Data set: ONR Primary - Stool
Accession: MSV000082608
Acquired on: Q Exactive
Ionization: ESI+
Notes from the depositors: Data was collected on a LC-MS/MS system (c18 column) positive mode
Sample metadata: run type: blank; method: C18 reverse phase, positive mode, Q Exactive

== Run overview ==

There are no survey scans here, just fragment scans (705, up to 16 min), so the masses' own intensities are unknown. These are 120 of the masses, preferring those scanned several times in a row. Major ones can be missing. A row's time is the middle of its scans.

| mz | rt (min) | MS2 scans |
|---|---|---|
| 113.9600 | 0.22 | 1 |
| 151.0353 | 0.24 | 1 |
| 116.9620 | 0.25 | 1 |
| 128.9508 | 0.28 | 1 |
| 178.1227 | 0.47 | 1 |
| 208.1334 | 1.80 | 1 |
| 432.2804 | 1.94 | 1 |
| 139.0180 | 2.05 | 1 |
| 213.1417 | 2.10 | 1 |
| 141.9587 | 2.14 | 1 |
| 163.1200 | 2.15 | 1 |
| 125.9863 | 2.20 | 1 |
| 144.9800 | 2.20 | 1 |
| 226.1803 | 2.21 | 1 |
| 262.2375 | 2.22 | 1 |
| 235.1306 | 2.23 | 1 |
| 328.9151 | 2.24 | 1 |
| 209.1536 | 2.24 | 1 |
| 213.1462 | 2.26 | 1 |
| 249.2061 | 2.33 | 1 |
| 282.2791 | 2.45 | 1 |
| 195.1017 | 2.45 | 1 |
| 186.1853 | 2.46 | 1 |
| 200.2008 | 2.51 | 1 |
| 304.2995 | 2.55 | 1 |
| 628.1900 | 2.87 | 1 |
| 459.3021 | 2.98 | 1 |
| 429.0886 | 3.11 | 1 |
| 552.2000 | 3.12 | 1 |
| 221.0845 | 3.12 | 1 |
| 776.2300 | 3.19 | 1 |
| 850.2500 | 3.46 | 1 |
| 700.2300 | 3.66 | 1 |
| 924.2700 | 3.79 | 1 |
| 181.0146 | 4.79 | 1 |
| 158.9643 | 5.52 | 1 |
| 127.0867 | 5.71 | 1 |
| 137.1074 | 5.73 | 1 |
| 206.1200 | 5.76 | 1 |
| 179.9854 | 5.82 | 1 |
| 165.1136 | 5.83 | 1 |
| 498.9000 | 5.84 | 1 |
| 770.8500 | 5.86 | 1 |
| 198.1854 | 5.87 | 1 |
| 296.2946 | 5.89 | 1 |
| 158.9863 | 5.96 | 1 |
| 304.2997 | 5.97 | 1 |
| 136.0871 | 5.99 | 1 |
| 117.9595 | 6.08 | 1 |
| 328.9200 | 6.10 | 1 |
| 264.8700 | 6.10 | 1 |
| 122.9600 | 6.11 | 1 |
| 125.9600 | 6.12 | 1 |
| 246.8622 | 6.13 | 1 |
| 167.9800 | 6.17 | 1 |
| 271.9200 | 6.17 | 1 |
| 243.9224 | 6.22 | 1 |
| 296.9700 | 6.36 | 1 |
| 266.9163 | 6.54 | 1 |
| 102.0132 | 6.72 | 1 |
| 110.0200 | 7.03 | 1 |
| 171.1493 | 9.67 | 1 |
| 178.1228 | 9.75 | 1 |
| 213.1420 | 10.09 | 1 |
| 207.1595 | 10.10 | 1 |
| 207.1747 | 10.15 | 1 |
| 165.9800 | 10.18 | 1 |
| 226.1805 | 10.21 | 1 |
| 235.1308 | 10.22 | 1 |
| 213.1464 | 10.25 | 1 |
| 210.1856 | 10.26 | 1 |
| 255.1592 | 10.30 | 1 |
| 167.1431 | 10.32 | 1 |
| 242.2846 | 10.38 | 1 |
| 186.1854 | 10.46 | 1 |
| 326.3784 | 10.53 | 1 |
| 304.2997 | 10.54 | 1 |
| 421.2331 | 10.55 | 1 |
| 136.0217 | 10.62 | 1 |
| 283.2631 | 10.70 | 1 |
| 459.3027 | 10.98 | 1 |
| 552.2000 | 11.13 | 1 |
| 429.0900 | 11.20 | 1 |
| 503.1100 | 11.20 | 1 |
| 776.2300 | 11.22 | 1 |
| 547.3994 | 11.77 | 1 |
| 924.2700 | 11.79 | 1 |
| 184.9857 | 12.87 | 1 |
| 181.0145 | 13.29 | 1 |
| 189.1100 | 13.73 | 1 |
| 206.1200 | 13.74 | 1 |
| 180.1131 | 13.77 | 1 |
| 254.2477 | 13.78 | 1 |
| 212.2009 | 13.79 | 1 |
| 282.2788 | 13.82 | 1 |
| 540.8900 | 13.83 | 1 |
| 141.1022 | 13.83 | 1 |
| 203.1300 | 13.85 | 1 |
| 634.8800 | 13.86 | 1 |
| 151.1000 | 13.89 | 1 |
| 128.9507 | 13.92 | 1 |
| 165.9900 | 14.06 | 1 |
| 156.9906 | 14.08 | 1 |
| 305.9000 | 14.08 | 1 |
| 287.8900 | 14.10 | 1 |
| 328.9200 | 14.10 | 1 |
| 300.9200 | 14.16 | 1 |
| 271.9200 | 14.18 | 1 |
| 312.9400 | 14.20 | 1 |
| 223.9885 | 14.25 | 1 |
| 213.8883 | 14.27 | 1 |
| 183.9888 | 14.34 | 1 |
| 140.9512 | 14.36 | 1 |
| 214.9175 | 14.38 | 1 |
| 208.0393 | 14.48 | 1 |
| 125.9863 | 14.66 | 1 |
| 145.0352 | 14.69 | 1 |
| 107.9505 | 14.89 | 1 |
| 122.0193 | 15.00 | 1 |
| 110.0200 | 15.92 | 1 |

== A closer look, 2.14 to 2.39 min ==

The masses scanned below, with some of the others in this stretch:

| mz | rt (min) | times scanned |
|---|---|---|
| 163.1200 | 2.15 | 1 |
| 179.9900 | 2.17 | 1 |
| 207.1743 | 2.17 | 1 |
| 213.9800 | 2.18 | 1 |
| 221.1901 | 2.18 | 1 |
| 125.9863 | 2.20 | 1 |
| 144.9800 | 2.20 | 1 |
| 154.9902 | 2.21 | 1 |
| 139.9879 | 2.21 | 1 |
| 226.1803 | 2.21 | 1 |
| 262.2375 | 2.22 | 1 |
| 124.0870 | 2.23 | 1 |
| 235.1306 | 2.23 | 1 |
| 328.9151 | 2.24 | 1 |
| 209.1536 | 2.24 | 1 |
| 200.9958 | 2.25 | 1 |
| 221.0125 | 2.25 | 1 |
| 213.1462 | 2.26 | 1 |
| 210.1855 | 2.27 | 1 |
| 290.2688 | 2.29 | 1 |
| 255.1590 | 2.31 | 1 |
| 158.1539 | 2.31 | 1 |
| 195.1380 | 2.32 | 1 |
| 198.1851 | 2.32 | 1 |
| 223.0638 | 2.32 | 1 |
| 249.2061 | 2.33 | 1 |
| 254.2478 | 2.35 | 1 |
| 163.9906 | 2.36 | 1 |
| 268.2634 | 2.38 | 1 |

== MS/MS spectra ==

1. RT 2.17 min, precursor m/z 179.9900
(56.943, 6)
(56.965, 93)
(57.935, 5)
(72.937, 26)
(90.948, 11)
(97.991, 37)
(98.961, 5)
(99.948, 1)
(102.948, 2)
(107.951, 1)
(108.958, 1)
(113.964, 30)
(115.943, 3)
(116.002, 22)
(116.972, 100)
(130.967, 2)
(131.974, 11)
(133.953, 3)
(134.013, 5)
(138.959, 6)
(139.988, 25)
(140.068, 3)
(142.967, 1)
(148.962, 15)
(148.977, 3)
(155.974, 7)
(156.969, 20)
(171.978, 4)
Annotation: Reads as inorganic or metal-containing ion. Estimated probability 0.80.

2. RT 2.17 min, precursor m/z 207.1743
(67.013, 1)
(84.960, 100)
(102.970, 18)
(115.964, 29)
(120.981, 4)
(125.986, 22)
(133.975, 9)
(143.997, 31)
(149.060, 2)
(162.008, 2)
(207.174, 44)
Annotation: Tentative composition C14H23O+. The call may need more than this one scan. Much of the strong signal is not assigned to this ion.

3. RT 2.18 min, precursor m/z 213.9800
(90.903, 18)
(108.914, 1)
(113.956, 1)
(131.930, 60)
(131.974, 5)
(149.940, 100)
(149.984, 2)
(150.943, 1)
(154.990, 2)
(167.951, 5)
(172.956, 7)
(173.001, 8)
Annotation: Reads as inorganic or metal-containing ion. Estimated probability 0.80.

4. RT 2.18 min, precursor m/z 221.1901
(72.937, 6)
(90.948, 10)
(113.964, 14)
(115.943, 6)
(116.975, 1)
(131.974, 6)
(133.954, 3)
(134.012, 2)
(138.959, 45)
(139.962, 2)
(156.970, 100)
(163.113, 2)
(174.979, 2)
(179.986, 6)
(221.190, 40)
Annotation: Reads as inorganic or metal-containing ion. Estimated probability 0.80.

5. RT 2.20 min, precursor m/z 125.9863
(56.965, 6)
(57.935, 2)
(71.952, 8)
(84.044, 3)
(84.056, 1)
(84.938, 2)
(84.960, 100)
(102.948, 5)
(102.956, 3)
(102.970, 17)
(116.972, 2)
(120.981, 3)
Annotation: Likely calcium adduct ion: CaC3H4NO2+. Estimated probability 0.65.

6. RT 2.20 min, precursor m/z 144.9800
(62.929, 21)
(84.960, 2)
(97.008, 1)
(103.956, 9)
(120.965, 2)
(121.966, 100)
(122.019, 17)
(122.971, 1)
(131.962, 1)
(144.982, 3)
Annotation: Reads as inorganic or metal-containing ion. Estimated probability 0.80.

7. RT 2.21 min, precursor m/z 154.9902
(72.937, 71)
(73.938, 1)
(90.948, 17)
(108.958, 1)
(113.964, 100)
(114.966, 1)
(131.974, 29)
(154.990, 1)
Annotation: Reads as inorganic or metal-containing ion. Estimated probability 0.80.

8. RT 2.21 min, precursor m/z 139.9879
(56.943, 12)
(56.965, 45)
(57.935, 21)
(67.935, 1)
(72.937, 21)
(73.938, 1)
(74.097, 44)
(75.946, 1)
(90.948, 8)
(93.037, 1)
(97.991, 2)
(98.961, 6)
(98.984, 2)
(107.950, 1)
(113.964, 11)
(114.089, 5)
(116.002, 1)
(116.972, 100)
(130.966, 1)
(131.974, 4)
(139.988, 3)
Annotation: Reads as inorganic or metal-containing ion. Estimated probability 0.80.

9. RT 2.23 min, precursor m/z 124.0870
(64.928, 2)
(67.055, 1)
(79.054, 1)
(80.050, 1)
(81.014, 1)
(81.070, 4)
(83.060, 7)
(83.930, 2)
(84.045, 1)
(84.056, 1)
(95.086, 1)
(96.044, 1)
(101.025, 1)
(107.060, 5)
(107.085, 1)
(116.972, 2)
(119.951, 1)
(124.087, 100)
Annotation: Composition C6H10N3+; not identified further.

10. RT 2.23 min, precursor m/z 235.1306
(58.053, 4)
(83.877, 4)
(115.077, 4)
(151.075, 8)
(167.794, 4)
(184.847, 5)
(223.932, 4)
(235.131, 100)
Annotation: Tentative composition C12H20NaO3+. Another ion of the same compound would help confirm this.

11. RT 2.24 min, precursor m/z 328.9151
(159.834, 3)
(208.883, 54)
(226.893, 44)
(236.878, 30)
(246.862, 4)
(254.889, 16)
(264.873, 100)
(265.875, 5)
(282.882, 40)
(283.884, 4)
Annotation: Reads as inorganic or metal-containing ion. Estimated probability 0.80.

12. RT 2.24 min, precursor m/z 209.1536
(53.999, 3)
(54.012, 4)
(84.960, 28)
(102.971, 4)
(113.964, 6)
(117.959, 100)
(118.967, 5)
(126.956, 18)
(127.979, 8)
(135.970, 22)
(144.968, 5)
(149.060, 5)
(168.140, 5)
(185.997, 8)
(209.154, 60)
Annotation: Reads as inorganic or metal-containing ion. Estimated probability 0.80.

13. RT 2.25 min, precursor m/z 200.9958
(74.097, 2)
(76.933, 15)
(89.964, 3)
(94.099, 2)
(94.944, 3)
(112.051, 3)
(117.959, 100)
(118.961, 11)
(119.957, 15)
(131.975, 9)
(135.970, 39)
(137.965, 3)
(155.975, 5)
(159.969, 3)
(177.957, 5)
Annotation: Reads as inorganic or metal-containing ion. Estimated probability 0.80.

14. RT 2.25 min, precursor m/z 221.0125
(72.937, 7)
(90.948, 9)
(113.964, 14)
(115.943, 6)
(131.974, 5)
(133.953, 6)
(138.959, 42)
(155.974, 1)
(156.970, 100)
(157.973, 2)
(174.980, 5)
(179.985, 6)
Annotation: Reads as inorganic or metal-containing ion. Estimated probability 0.80.

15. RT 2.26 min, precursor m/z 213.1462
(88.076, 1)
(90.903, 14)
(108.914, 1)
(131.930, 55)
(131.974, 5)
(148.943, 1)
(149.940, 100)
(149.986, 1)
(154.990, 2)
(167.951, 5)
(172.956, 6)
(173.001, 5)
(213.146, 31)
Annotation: Reads as inorganic or metal-containing ion. Estimated probability 0.80.

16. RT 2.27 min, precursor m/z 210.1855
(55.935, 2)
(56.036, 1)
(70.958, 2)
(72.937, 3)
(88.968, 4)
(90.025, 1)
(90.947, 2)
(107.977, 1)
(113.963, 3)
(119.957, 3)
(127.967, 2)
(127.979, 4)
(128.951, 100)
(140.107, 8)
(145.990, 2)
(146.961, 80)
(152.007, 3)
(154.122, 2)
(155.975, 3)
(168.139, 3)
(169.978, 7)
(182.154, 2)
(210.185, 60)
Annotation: Reads as inorganic or metal-containing ion. Estimated probability 0.80.

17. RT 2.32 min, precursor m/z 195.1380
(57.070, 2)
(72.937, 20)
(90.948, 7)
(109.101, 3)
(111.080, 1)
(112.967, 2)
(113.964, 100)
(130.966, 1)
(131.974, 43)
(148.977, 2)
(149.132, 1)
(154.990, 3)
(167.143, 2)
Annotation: Likely formula C12H18O2 ([M+H]+, ion C12H19O2+). Much of the strong signal is not assigned to this ion.

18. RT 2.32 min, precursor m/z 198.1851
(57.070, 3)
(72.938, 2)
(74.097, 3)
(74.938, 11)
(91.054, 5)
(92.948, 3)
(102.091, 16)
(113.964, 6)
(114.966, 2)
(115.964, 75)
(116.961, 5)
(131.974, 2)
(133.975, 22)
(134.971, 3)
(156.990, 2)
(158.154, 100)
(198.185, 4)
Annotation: Tentative composition C12H24NO+. This scan alone may not settle the call. Estimated probability 0.88.
Fragment ions: m/z 91.054 C7H7+; m/z 102.091 C5H12NO+ (C7H12 lost); m/z 158.154 C9H20NO+ (C3H4 lost); m/z 198.185 C12H24NO+ (precursor)

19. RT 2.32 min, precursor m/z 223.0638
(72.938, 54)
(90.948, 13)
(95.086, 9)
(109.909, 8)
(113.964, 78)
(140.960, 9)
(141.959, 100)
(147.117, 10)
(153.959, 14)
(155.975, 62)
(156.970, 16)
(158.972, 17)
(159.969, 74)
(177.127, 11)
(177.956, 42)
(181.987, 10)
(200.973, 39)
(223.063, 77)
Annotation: Reads as inorganic or metal-containing ion. Estimated probability 0.80.

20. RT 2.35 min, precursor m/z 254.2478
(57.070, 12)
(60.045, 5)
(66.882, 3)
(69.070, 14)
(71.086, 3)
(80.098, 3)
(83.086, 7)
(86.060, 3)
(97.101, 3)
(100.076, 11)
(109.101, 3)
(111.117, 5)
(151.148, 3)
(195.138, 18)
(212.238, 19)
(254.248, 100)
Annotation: Likely formula C16H31NO ([M+H]+, ion C16H32NO+). Estimated probability 0.73.
Ranked candidates: N-tetradec-1-enylacetamide, CCCCCCCCCCCCC=CNC(C)=O as [M+H]+ 0.23; N-(3-hydroxytetradecan-2-yl)acetamide, CCCCCCCCCCCC(O)C(C)NC(C)=O as [M+H-H2O]+ 0.03; none of these 0.74
Fragment ions: m/z 57.070 C4H9+ (C12H23NO lost); m/z 60.045 C2H6NO+ (C14H26 lost); m/z 69.070 C5H9+ (C11H23NO lost); m/z 71.086 C5H11+ (C11H21NO lost); m/z 83.086 C6H11+ (C10H21NO lost); m/z 86.060 C4H8NO+ (C12H24 lost); m/z 97.101 C7H13+ (C9H19NO lost); m/z 100.076 C5H10NO+ (C11H22 lost); m/z 109.101 C8H13+ (C8H19NO lost); m/z 111.117 C8H15+ (C8H17NO lost); m/z 151.148 C11H19+ (C5H13NO lost); m/z 212.238 C14H30N+ (C2H2O lost); m/z 254.248 C16H32NO+ (precursor)

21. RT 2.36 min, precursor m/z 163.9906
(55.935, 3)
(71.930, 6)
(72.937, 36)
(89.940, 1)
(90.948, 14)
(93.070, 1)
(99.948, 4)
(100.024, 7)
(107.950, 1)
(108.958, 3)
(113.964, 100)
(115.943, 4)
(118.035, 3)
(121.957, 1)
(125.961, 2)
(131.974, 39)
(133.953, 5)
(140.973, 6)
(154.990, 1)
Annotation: Reads as inorganic or metal-containing ion. Estimated probability 0.80.

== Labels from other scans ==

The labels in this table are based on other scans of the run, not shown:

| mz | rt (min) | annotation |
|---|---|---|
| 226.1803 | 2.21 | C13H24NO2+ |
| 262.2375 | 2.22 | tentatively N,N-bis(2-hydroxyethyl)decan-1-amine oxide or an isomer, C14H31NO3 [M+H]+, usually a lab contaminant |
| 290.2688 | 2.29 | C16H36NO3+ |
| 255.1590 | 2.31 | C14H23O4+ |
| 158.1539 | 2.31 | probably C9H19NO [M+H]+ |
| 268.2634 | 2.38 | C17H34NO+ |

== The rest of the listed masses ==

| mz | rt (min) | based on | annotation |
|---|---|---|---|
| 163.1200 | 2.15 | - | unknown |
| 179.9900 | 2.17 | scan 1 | probably an inorganic or metal-containing ion |
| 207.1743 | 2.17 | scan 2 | tentatively C14H23O+ (the spectrum may be mixed) |
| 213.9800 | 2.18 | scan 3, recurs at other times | probably an inorganic or metal-containing ion (perhaps background, or a peak's tail) |
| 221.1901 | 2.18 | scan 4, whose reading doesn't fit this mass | unknown |
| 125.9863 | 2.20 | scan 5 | probably a calcium adduct ion |
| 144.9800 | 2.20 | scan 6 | probably an inorganic or metal-containing ion |
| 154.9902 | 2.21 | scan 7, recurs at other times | probably an inorganic or metal-containing ion (perhaps background, or a peak's tail) |
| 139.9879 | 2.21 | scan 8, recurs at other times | probably an inorganic or metal-containing ion (perhaps background, or a peak's tail) |
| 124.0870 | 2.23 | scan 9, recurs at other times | probably C6H10N3+ (perhaps background, or a peak's tail) |
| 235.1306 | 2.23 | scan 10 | tentatively C12H20NaO3+ |
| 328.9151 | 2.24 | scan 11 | probably an inorganic or metal-containing ion |
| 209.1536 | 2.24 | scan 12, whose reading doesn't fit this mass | unknown |
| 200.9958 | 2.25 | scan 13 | probably an inorganic or metal-containing ion |
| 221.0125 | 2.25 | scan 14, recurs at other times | probably an inorganic or metal-containing ion (perhaps background, or a peak's tail) |
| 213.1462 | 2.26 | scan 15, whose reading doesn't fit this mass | unknown |
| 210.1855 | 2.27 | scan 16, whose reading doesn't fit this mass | unknown |
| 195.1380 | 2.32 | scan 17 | probably C12H18O2 [M+H]+ (the spectrum may be mixed) |
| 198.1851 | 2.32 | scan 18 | tentatively C12H24NO+ |
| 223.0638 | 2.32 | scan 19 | probably an inorganic or metal-containing ion |
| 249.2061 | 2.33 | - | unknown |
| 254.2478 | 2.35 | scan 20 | probably C16H31NO [M+H]+ |
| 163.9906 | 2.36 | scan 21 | probably an inorganic or metal-containing ion |